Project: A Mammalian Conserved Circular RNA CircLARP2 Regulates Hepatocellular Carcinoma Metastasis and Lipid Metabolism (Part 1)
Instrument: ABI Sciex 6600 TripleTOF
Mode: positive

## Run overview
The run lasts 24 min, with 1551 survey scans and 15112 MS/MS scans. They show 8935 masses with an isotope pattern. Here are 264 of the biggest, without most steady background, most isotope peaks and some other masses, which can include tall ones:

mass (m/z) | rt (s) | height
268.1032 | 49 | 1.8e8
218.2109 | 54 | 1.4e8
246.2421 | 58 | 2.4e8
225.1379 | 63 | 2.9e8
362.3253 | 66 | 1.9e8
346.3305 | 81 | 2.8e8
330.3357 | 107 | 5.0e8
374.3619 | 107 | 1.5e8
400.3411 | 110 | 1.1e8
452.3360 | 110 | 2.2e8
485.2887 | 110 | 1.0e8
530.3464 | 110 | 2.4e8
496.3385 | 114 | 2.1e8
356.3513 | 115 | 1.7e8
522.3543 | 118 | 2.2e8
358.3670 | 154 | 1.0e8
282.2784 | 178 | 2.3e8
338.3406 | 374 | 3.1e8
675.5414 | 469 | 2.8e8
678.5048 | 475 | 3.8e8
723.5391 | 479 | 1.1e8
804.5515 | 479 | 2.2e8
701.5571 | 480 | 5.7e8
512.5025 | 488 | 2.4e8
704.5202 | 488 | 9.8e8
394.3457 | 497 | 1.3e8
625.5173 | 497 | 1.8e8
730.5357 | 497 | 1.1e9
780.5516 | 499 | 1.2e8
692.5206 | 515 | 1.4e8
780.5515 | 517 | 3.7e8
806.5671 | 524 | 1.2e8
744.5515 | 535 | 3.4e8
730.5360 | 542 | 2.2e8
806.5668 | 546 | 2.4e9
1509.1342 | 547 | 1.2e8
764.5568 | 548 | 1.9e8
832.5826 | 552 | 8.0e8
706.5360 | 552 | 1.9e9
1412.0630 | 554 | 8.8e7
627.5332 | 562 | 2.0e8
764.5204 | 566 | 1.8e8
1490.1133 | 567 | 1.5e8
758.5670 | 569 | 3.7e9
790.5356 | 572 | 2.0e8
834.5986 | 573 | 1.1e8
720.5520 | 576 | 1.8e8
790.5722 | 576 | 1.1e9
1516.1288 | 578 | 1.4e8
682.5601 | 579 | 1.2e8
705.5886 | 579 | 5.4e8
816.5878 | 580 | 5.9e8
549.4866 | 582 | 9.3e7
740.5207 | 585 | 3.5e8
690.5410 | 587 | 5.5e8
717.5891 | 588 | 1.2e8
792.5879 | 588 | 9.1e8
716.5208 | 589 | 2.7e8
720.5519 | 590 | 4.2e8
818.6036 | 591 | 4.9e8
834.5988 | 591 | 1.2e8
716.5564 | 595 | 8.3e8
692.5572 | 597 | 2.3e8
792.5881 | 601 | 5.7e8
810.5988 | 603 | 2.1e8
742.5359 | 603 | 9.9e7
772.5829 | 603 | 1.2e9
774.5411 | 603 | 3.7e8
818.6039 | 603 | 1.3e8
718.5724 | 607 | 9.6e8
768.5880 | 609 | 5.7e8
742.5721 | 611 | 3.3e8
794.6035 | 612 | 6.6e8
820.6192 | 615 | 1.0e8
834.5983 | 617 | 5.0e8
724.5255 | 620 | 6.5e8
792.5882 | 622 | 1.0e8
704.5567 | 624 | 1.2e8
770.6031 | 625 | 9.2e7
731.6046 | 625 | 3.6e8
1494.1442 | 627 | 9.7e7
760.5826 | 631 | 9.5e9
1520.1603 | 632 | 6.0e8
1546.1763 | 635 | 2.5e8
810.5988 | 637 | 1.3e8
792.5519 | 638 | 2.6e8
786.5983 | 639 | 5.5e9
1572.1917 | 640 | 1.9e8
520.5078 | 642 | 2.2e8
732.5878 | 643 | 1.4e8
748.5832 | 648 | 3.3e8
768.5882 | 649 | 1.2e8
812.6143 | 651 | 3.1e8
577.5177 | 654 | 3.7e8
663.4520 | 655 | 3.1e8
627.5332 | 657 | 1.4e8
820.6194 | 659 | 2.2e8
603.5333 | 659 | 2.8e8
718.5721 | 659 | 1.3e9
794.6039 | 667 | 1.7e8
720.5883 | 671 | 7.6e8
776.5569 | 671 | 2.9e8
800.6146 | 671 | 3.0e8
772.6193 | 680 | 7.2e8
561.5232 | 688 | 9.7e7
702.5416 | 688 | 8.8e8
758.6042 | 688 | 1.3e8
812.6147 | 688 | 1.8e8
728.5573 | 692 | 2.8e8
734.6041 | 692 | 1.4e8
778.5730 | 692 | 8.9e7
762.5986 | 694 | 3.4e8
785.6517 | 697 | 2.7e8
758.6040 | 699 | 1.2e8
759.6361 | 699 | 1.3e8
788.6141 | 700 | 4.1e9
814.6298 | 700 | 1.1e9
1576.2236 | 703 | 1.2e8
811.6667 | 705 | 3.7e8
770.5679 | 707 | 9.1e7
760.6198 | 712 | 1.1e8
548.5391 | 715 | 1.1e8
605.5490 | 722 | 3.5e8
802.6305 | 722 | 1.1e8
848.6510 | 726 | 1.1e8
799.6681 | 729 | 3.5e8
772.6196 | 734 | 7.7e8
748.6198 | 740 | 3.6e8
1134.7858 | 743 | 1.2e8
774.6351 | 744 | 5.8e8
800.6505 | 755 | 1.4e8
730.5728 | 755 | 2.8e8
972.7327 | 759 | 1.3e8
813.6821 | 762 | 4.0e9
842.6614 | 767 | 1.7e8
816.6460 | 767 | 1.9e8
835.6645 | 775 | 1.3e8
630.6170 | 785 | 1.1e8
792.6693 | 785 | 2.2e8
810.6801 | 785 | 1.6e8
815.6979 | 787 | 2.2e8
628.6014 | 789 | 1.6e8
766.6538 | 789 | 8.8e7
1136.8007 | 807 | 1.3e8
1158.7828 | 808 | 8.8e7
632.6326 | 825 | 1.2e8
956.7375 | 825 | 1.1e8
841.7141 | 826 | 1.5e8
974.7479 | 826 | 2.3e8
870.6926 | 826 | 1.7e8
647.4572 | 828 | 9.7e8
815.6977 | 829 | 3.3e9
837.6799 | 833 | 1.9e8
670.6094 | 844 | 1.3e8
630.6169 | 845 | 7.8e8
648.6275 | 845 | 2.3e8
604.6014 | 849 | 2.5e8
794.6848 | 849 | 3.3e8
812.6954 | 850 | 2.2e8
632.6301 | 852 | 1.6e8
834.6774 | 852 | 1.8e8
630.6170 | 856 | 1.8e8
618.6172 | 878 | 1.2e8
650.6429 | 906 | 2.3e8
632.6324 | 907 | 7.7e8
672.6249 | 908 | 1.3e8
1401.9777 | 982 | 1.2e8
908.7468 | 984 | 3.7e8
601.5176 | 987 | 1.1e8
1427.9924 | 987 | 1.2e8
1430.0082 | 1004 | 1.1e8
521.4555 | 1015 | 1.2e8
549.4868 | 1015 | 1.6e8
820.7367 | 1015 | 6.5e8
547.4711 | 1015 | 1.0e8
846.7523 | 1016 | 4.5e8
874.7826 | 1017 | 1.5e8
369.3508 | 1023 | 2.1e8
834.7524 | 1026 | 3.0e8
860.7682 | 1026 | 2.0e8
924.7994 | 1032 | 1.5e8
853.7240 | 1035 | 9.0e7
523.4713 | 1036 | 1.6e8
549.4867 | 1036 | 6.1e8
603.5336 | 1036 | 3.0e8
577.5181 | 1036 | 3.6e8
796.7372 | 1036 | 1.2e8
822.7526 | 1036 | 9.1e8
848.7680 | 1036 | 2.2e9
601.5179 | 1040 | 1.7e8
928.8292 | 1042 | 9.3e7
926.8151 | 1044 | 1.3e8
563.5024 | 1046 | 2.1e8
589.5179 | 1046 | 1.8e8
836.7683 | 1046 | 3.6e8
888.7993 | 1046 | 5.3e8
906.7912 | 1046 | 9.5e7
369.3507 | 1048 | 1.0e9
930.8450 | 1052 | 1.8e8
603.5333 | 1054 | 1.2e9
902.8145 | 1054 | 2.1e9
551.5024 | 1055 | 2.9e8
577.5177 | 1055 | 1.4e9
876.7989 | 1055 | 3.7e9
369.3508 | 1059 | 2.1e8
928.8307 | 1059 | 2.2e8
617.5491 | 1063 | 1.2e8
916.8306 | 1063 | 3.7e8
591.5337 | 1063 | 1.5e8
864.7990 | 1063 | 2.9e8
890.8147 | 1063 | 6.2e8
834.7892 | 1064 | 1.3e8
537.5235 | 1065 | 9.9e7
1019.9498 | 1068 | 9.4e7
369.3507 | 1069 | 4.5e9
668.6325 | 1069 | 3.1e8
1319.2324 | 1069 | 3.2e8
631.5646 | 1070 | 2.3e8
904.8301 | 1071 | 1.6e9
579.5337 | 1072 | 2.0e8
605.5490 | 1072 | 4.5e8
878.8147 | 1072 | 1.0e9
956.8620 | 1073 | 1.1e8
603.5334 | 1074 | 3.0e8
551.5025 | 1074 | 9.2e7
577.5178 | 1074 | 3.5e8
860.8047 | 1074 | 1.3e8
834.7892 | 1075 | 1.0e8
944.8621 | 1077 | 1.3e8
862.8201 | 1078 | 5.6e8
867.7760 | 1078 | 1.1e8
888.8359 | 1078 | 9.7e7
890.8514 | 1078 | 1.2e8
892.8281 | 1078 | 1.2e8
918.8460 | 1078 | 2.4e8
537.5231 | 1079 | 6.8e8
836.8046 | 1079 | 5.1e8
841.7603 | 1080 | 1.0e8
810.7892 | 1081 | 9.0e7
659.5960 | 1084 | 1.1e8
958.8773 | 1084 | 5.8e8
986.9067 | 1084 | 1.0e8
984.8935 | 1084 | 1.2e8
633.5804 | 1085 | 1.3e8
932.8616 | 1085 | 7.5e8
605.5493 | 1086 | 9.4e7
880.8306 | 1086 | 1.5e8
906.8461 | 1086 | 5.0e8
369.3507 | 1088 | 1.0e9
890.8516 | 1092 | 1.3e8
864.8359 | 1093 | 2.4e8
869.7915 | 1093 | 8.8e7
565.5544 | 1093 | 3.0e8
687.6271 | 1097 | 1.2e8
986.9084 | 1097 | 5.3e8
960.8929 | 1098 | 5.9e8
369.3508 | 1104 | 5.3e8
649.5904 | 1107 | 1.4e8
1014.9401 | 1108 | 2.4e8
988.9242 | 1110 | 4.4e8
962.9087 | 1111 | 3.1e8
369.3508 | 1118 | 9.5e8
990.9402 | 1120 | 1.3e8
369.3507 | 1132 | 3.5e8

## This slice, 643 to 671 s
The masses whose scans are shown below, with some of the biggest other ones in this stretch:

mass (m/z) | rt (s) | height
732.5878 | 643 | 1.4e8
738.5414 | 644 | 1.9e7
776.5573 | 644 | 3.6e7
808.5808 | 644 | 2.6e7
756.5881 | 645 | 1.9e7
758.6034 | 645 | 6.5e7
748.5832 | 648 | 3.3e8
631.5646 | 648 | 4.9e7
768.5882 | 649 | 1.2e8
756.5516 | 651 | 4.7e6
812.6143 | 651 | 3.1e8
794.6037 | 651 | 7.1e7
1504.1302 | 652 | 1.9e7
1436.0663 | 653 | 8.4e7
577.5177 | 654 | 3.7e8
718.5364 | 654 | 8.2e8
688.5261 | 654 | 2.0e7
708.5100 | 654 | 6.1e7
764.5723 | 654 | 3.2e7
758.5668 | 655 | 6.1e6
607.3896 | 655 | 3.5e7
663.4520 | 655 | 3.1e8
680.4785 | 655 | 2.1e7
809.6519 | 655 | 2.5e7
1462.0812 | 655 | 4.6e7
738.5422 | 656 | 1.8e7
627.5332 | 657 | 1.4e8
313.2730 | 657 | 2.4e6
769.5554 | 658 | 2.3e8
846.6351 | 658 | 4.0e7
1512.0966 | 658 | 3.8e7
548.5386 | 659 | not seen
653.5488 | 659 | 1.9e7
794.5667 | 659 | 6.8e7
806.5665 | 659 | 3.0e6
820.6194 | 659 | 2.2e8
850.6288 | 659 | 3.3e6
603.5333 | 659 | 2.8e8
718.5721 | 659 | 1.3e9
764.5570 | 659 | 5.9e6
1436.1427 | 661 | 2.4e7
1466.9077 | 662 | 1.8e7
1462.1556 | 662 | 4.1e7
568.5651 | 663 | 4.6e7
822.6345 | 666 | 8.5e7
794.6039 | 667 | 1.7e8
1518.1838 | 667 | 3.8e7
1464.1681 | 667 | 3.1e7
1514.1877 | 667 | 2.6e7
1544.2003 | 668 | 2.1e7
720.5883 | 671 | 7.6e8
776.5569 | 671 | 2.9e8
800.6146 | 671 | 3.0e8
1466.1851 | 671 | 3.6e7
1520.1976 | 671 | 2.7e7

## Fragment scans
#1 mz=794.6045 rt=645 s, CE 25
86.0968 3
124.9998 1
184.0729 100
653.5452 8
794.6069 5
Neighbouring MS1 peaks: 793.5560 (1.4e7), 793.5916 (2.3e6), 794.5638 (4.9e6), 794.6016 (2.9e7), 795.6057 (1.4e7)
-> Probably PC O-38:5, C46H84NO7P, as [M+H]+. (p = 0.83).
Fragment ions:
- 184.0729 C5H15NO4P+
- 794.6069 C46H85NO7P+ (precursor)

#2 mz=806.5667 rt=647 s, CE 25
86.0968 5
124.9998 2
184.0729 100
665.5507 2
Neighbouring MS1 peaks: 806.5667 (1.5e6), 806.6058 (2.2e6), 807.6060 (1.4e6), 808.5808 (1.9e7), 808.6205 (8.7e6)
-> Lipid PC 38:6 (C46H80NO8P, [M+H]+); chains and positions are not fixed. (p = 0.96).
Fragment ions:
- 86.0968 C5H12N+
- 184.0729 C5H15NO4P+

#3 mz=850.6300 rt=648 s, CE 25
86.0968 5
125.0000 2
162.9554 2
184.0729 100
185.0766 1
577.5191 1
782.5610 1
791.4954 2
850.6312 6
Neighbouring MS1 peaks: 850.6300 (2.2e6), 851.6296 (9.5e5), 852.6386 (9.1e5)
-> Tentative composition C49H89NO8P+. (p = 0.88). Class: Glycerophospholipids.
Fragment ions:
- 86.0968 C5H12N+
- 184.0729 C5H15NO4P+
- 850.6312 C49H89NO8P+ (precursor)

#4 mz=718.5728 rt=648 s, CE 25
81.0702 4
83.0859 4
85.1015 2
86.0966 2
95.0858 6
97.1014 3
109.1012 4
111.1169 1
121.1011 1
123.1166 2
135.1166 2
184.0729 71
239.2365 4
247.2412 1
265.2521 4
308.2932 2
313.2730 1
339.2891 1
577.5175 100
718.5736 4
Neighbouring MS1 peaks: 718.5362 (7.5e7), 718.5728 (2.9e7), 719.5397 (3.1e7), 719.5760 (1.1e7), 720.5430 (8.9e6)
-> The ion is C40H81NO7P+. A better scan would help confirm this. The spectrum may be mixed.

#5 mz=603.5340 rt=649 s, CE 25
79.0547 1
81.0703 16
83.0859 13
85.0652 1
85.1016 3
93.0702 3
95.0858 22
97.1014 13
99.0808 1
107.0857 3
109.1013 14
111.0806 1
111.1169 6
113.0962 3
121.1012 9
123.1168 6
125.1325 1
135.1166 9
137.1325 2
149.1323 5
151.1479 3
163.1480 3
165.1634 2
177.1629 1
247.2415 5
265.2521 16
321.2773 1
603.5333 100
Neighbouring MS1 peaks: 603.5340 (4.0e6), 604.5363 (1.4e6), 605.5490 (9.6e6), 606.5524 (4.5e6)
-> The ion is C39H71O4+. (p = 1.00). Class: Glycerolipids.
Fragment ions:
- 79.0547 C6H7+
- 81.0703 C6H9+
- 83.0859 C6H11+
- 85.0652 C5H9O+
- 85.1016 C6H13+
- 93.0702 C7H9+
- 95.0858 C7H11+
- 97.1014 C7H13+
- 99.0808 C6H11O+
- 107.0857 C8H11+
- 109.1013 C8H13+
- 111.0806 C7H11O+
- 111.1169 C8H15+
- 113.0962 C7H13O+
- 121.1012 C9H13+
- 123.1168 C9H15+
- 125.1325 C9H17+
- 135.1166 C10H15+
- 137.1325 C10H17+
- 149.1323 C11H17+
- 151.1479 C11H19+
- 163.1480 C12H19+
- 165.1634 C12H21+
- 247.2415 C18H31+
- 265.2521 C18H33O+
- 603.5333 C39H71O4+ (precursor)

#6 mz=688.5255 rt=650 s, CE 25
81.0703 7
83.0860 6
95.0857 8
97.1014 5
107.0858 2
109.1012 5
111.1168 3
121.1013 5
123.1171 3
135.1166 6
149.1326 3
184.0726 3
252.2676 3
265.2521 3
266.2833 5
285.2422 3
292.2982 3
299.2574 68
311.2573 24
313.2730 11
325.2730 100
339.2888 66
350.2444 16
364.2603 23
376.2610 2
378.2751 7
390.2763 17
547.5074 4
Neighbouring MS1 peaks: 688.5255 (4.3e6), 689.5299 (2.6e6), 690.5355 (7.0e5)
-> C38H74NO7P, [M+H]+: PE O-33:2 or an isomer (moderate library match). Only the total of carbons and double bonds is known. (ether phosphatidylethanolamine).
Fragment ions:
- 81.0703 C6H9+
- 83.0860 C6H11+
- 95.0857 C7H11+
- 97.1014 C7H13+
- 107.0858 C8H11+
- 109.1012 C8H13+
- 111.1168 C8H15+
- 135.1166 C10H15+
- 149.1326 C11H17+
- 265.2521 C18H33O+
- 299.2574 C18H35O3+
- 325.2730 C20H37O3+
- 339.2888 C21H39O3+
- 547.5074 C36H67O3+

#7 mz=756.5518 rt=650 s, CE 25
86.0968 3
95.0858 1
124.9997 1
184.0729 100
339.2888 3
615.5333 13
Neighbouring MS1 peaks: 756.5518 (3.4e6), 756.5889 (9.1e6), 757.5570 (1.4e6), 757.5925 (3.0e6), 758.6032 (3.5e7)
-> The ion is C42H79NO8P+. (p = 1.00). Class: Glycerophospholipids.
Fragment ions:
- 184.0729 C5H15NO4P+
- 615.5333 C40H71O4+

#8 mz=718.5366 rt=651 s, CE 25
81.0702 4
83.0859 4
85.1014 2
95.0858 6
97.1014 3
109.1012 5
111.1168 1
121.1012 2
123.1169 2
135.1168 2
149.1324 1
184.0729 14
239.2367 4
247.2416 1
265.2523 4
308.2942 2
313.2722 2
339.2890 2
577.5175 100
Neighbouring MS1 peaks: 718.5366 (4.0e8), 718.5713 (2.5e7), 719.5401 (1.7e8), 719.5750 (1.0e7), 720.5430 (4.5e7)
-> The ion is C39H77NO8P+.

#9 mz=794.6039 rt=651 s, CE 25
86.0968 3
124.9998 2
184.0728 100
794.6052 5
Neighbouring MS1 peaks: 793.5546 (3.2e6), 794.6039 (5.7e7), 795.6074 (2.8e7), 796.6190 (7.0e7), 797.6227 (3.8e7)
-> C46H85NO7P+; most likely C46H84NO7P as [M+H]+. No structure assigned. (p = 0.96). Class: Glycerophospholipids.
Fragment ions:
- 184.0728 C5H15NO4P+
- 794.6052 C46H85NO7P+ (precursor)

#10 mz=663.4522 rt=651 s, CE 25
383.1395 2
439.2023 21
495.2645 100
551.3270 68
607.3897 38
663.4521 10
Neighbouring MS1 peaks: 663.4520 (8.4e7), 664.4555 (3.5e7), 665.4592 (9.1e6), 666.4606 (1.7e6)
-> [M+H]+ of Tris(2,4-di-tert-butylphenyl)phosphate (C42H63O4P); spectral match. CC(C)(C)c1ccc(OP(=O)(Oc2ccc(C(C)(C)C)cc2C(C)(C)C)Oc2ccc(C(C)(C)C)cc2C(C)(C)C)c(C(C)(C)C)c1. (Organic acids and derivatives / Organic phosphoric acids and derivatives).
Fragment ions:
- 439.2023 C26H32O4P+
- 551.3270 C34H48O4P+
- 607.3897 C38H56O4P+ loss of C4H8
- 663.4521 C42H64O4P+ (precursor)

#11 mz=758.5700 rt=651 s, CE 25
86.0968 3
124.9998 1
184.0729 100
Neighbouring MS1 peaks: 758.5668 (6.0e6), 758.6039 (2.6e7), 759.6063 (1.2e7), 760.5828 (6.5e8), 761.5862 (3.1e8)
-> Lipid PC 34:2 (C42H80NO8P, [M+H]+); chains and positions are not fixed. (p = 0.99).
Fragment ions:
- 184.0729 C5H15NO4P+

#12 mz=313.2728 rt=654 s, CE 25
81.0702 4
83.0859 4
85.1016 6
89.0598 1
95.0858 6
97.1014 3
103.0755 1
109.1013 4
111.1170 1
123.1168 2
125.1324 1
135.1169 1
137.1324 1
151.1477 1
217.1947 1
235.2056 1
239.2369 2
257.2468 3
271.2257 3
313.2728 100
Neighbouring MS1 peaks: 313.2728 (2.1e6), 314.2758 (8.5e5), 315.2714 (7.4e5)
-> Probably MG 16:0, C19H38O4, as [M+H-H2O]+. (p = 0.71).
Fragment ions:
- 81.0702 C6H9+
- 83.0859 C6H11+
- 85.1016 C6H13+
- 95.0858 C7H11+
- 97.1014 C7H13+
- 103.0755 C5H11O2+
- 109.1013 C8H13+
- 111.1170 C8H15+
- 123.1168 C9H15+
- 125.1324 C9H17+
- 135.1169 C10H15+
- 137.1324 C10H17+
- 151.1477 C11H19+
- 217.1947 C16H25+
- 235.2056 C16H27O+
- 239.2369 C16H31O+ loss of C3H6O2
- 257.2468 C16H33O2+ loss of C3H4O
- 313.2728 C19H37O3+ (precursor)

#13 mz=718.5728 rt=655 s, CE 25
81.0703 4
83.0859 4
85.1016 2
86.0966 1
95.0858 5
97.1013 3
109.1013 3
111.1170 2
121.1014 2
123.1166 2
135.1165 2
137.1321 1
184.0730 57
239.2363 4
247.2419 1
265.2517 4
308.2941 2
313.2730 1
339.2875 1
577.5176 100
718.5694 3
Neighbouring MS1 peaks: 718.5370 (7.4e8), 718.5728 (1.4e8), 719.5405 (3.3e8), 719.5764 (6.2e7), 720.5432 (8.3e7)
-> C40H81NO7P+; most likely C40H80NO7P as [M+H]+. No structure assigned. (p = 0.92) Class: Glycerophospholipids. A better scan would help confirm this. The spectrum may be mixed.
Fragment ions:
- 81.0703 C6H9+
- 83.0859 C6H11+
- 95.0858 C7H11+
- 184.0730 C5H15NO4P+
- 577.5176 C37H69O4+
- 718.5694 C40H81NO7P+ (precursor)

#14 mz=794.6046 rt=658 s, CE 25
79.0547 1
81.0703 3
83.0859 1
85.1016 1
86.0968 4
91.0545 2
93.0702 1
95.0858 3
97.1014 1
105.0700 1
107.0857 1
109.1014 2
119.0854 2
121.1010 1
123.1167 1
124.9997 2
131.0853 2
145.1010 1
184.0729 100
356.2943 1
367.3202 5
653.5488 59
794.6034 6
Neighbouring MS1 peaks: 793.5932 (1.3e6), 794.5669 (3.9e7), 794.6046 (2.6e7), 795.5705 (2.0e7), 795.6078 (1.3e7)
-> C46H85NO7P+; most likely C46H84NO7P as [M+H]+. No structure assigned. (p = 0.81) Class: Glycerophospholipids. The spectrum may be mixed.
Fragment ions:
- 184.0729 C5H15NO4P+
- 367.3202 C23H43O3+
- 794.6034 C46H85NO7P+ (precursor)

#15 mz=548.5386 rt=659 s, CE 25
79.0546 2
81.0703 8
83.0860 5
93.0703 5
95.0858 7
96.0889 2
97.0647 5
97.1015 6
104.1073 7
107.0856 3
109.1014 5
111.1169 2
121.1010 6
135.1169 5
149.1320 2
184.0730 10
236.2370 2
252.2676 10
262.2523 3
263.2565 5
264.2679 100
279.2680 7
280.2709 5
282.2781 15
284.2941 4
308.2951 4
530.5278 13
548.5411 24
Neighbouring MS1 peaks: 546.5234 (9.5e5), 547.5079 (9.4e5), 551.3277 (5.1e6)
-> Cer 18:1;O2/18:0, C36H71NO3, [M+H-H2O]+; ceramide by its class-specific fragments. Double-bond positions are not determined.
Fragment ions:
- 81.0703 C6H9+
- 83.0860 C6H11+
- 93.0703 C7H9+
- 95.0858 C7H11+
- 97.0647 C6H9O+
- 97.1015 C7H13+
- 109.1014 C8H13+
- 121.1010 C9H13+
- 135.1169 C10H15+
- 264.2679 C18H34N+
- 279.2680 C19H35O+
- 548.5411 C36H70NO2+ (precursor)

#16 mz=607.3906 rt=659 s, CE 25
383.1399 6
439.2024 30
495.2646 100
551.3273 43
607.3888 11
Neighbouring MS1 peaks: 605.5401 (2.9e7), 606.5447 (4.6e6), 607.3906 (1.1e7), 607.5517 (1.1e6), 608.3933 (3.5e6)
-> Comes out with scan 10, which has this ion among its fragments, so it may be a piece broken off in the ion source. Going by this scan only: C38H56O4P+; most likely C38H55O4P as [M+H]+. No structure assigned. (p = 0.88). Class: Organic phosphoric acids and derivatives.
Possible structures for C38H55O4P [M+H]+ (probability):
- 0.16 CC(C)(C)c1ccc(OP(=O)(Oc2ccc(C(C)(C)C)cc2C(C)(C)C)Oc2ccc(C(C)(C)C)cc2C(C)(C)C)cc1 (in silico)
- 0.04 (2-tert-butylphenyl) bis(2,4-ditert-butylphenyl) phosphate, CC(C)(C)c1ccc(OP(=O)(Oc2ccccc2C(C)(C)C)Oc2ccc(C(C)(C)C)cc2C(C)(C)C)c(C(C)(C)C)c1
- 0.80 something else
Fragment ions:
- 383.1399 C22H24O4P+
- 439.2024 C26H32O4P+
- 495.2646 C30H40O4P+
- 551.3273 C34H48O4P+ loss of C4H8
- 607.3888 C38H56O4P+ (precursor)

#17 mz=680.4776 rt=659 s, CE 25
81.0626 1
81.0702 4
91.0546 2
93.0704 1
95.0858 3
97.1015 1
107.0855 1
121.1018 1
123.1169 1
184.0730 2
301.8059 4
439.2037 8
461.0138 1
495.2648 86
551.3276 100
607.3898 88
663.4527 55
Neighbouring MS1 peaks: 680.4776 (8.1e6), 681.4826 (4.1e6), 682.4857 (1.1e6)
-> Elutes with scan 10, and the two masses fit one molecule, C42H63O4P, as [M+H]+ there and [M+NH4]+ here. Likely Tris(2,4-di-tert-butylphenyl)phosphate, CC(C)(C)c1ccc(OP(=O)(Oc2ccc(C(C)(C)C)cc2C(C)(C)C)Oc2ccc(C(C)(C)C)cc2C(C)(C)C)c(C(C)(C)C)c1 (C42H63O4P, [M+NH4]+). (p = 0.71). Class: Organic phosphoric acids and derivatives.
Possible structures for C42H63O4P [M+NH4]+ (probability):
- 0.71 Tris(2,4-di-tert-butylphenyl)phosphate, CC(C)(C)c1ccc(OP(=O)(Oc2ccc(C(C)(C)C)cc2C(C)(C)C)Oc2ccc(C(C)(C)C)cc2C(C)(C)C)c(C(C)(C)C)c1
- 0.04 tris(3,5-ditert-butylphenyl) phosphate, CC(C)(C)c1cc(OP(=O)(Oc2cc(C(C)(C)C)cc(C(C)(C)C)c2)Oc2cc(C(C)(C)C)cc(C(C)(C)C)c2)cc(C(C)(C)C)c1
- 0.25 something else
Fragment ions:
- 439.2037 C26H32O4P+
- 495.2648 C30H40O4P+
- 551.3276 C34H48O4P+
- 607.3898 C38H56O4P+ loss of C4H11N
- 663.4527 C42H64O4P+ loss of NH3

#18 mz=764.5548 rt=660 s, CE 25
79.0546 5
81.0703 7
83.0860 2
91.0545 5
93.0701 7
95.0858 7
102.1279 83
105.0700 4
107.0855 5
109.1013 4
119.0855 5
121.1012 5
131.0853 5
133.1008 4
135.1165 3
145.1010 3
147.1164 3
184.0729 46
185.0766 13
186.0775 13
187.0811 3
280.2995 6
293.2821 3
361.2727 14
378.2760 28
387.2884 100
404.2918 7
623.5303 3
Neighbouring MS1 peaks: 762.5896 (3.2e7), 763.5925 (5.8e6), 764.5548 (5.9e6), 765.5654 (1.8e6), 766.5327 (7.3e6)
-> The ion is C44H79NO7P+. (p = 0.91). Class: Glycerophospholipids. A better scan would help confirm this.
Fragment ions:
- 79.0546 C6H7+
- 81.0703 C6H9+
- 91.0545 C7H7+
- 93.0701 C7H9+
- 95.0858 C7H11+
- 102.1279 C6H16N+
- 107.0855 C8H11+
- 119.0855 C9H11+
- 121.1012 C9H13+
- 131.0853 C10H11+
- 133.1008 C10H13+
- 184.0729 C5H15NO4P+
- 280.2995 C19H38N+
- 378.2760 C19H41NO4P+
- 387.2884 C25H39O3+
- 404.2918 C21H43NO4P+

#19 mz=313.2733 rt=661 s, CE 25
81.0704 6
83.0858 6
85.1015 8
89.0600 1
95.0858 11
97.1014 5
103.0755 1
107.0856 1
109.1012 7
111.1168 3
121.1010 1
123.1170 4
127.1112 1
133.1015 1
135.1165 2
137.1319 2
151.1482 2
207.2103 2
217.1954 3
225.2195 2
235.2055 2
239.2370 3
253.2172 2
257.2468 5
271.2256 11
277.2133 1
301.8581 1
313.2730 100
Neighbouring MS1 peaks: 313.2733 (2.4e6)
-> Probably MG 16:0, C19H38O4, as [M+H-H2O]+. (p = 0.72).
Fragment ions:
- 81.0704 C6H9+
- 83.0858 C6H11+
- 85.1015 C6H13+
- 95.0858 C7H11+
- 97.1014 C7H13+
- 103.0755 C5H11O2+
- 107.0856 C8H11+
- 109.1012 C8H13+
- 111.1168 C8H15+
- 121.1010 C9H13+
- 123.1170 C9H15+
- 127.1112 C8H15O+
- 133.1015 C10H13+
- 135.1165 C10H15+
- 137.1319 C10H17+
- 151.1482 C11H19+
- 207.2103 C15H27+
- 217.1954 C16H25+
- 235.2055 C16H27O+
- 239.2370 C16H31O+ loss of C3H6O2
- 253.2172 C16H29O2+ loss of C3H8O
- 257.2468 C16H33O2+ loss of C3H4O
- 313.2730 C19H37O3+ (precursor)

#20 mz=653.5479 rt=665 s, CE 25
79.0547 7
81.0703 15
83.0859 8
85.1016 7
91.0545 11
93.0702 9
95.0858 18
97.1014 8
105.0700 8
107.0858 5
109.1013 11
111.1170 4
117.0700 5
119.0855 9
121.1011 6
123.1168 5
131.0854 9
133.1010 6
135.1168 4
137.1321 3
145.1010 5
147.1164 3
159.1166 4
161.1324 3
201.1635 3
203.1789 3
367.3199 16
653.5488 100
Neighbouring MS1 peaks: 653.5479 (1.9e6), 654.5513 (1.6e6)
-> Tentative composition C43H73O4+. (p = 0.88). Class: Glycerolipids.
Fragment ions:
- 79.0547 C6H7+
- 81.0703 C6H9+
- 83.0859 C6H11+
- 85.1016 C6H13+
- 91.0545 C7H7+
- 93.0702 C7H9+
- 95.0858 C7H11+
- 97.1014 C7H13+
- 105.0700 C8H9+
- 107.0858 C8H11+
- 109.1013 C8H13+
- 111.1170 C8H15+
- 117.0700 C9H9+
- 119.0855 C9H11+
- 121.1011 C9H13+
- 123.1168 C9H15+
- 131.0854 C10H11+
- 133.1010 C10H13+
- 135.1168 C10H15+
- 137.1321 C10H17+
- 145.1010 C11H13+
- 147.1164 C11H15+
- 159.1166 C12H15+
- 161.1324 C12H17+
- 201.1635 C15H21+
- 203.1789 C15H23+
- 367.3199 C23H43O3+
- 653.5488 C43H73O4+ (precursor)

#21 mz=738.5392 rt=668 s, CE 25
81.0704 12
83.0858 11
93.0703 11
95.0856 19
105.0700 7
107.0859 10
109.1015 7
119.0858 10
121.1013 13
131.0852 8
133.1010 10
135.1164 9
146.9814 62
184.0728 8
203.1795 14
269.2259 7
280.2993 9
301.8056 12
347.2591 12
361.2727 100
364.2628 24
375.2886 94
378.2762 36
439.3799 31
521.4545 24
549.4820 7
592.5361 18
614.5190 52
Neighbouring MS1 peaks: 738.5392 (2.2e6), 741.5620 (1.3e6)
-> The ion is C42H77NO7P+. (p = 0.99). Class: Glycerophospholipids.
Fragment ions:
- 81.0704 C6H9+
- 83.0858 C6H11+
- 93.0703 C7H9+
- 95.0856 C7H11+
- 105.0700 C8H9+
- 107.0859 C8H11+
- 109.1015 C8H13+
- 119.0858 C9H11+
- 121.1013 C9H13+
- 131.0852 C10H11+
- 133.1010 C10H13+
- 135.1164 C10H15+
- 184.0728 C5H15NO4P+
- 203.1795 C15H23+
- 269.2259 C20H29+
- 280.2993 C19H38N+
- 347.2591 C22H35O3+
- 364.2628 C25H34NO+
- 375.2886 C24H39O3+
- 378.2762 C19H41NO4P+
- 439.3799 C27H51O4+

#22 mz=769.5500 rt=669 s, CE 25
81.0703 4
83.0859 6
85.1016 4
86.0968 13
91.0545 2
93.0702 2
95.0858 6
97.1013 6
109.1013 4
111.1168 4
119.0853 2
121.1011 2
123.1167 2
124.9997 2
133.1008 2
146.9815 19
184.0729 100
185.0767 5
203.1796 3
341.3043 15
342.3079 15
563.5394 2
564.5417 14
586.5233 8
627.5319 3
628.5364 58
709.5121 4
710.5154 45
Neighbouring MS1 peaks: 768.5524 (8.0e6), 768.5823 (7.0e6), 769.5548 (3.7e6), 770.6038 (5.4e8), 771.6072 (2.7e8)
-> By mass alone: 97.1013 C7H13+, 95.0858 C7H11+, 86.0968 C5H12N+, 83.0859 C6H11+.

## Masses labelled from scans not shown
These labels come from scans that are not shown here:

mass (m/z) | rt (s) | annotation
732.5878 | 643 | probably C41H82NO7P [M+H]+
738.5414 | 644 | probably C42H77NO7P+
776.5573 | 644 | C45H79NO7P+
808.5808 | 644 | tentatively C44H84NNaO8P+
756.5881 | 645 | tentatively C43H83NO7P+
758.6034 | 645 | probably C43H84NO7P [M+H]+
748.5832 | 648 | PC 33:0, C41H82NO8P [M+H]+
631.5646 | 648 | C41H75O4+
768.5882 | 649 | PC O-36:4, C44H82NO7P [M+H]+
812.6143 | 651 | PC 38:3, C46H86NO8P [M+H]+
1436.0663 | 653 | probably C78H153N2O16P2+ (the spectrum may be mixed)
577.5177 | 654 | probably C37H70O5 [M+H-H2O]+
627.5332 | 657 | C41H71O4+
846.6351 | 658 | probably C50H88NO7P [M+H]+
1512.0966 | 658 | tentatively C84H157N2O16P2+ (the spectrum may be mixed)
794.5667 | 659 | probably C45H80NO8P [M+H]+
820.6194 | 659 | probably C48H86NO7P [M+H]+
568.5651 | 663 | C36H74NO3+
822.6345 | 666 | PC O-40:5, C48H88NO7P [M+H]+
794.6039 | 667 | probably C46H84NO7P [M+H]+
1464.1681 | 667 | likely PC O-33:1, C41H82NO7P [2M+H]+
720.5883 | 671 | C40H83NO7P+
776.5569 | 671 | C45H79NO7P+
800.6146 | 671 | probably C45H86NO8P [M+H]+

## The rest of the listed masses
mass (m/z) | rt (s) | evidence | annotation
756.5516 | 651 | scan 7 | C42H79NO8P+
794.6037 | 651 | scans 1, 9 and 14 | likely PC O-38:5, C46H84NO7P [M+H]+
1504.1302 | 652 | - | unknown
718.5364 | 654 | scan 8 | probably C39H77NO8P+
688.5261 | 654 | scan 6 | tentatively PE O-33:2 or an isomer, C38H74NO7P [M+H]+
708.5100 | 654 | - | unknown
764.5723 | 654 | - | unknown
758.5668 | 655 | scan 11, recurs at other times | PC 34:2, C42H80NO8P [M+H]+ (perhaps background, or a peak's tail)
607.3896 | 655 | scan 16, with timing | C38H56O4P+, probably an in-source fragment of the molecule that gives 663.4520 (putatively Tris(2,4-di-tert-butylphenyl)phosphate), usually a lab contaminant
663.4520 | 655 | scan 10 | putatively Tris(2,4-di-tert-butylphenyl)phosphate, C42H63O4P [M+H]+, usually a lab contaminant
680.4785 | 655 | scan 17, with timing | probably [M+NH4]+ of the molecule that gives 663.4520 (putatively Tris(2,4-di-tert-butylphenyl)phosphate), usually a lab contaminant
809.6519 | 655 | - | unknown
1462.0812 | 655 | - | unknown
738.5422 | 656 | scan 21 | C42H77NO7P+
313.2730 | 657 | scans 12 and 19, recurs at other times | likely MG 16:0, C19H38O4 [M+H-H2O]+ (perhaps background, or a peak's tail)
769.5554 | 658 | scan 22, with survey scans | probably an isotope peak of 768.5518
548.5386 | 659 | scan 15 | Cer 18:1;O2/18:0, C36H71NO3 [M+H-H2O]+ (not in the survey scan, so doubtful)
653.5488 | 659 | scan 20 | tentatively C43H73O4+
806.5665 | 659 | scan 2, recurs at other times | PC 38:6, C46H80NO8P [M+H]+ (perhaps background, or a peak's tail)
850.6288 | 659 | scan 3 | tentatively C49H89NO8P+
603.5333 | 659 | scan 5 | C39H71O4+
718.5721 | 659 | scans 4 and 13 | probably C40H80NO7P [M+H]+ (the spectrum may be mixed)
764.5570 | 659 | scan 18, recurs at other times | probably C44H79NO7P+ (perhaps background, or a peak's tail)
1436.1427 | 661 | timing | probably [2M+H]+ of the molecule that gives 718.5721 (C40H80NO7P)
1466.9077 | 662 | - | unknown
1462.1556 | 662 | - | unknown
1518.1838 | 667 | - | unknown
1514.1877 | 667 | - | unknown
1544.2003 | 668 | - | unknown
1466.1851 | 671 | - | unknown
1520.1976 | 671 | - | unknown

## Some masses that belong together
- At 655 s, 3 masses probably come from one molecule, putatively Tris(2,4-di-tert-butylphenyl)phosphate (C42H63O4P), usually a lab contaminant: 663.4520 [M+H]+, 680.4785 [M+NH4]+ and 607.3896 fragment.
- At 659 s, 2 masses probably come from one molecule, C40H80NO7P: 718.5721 [M+H]+ and 1436.1427 [2M+H]+.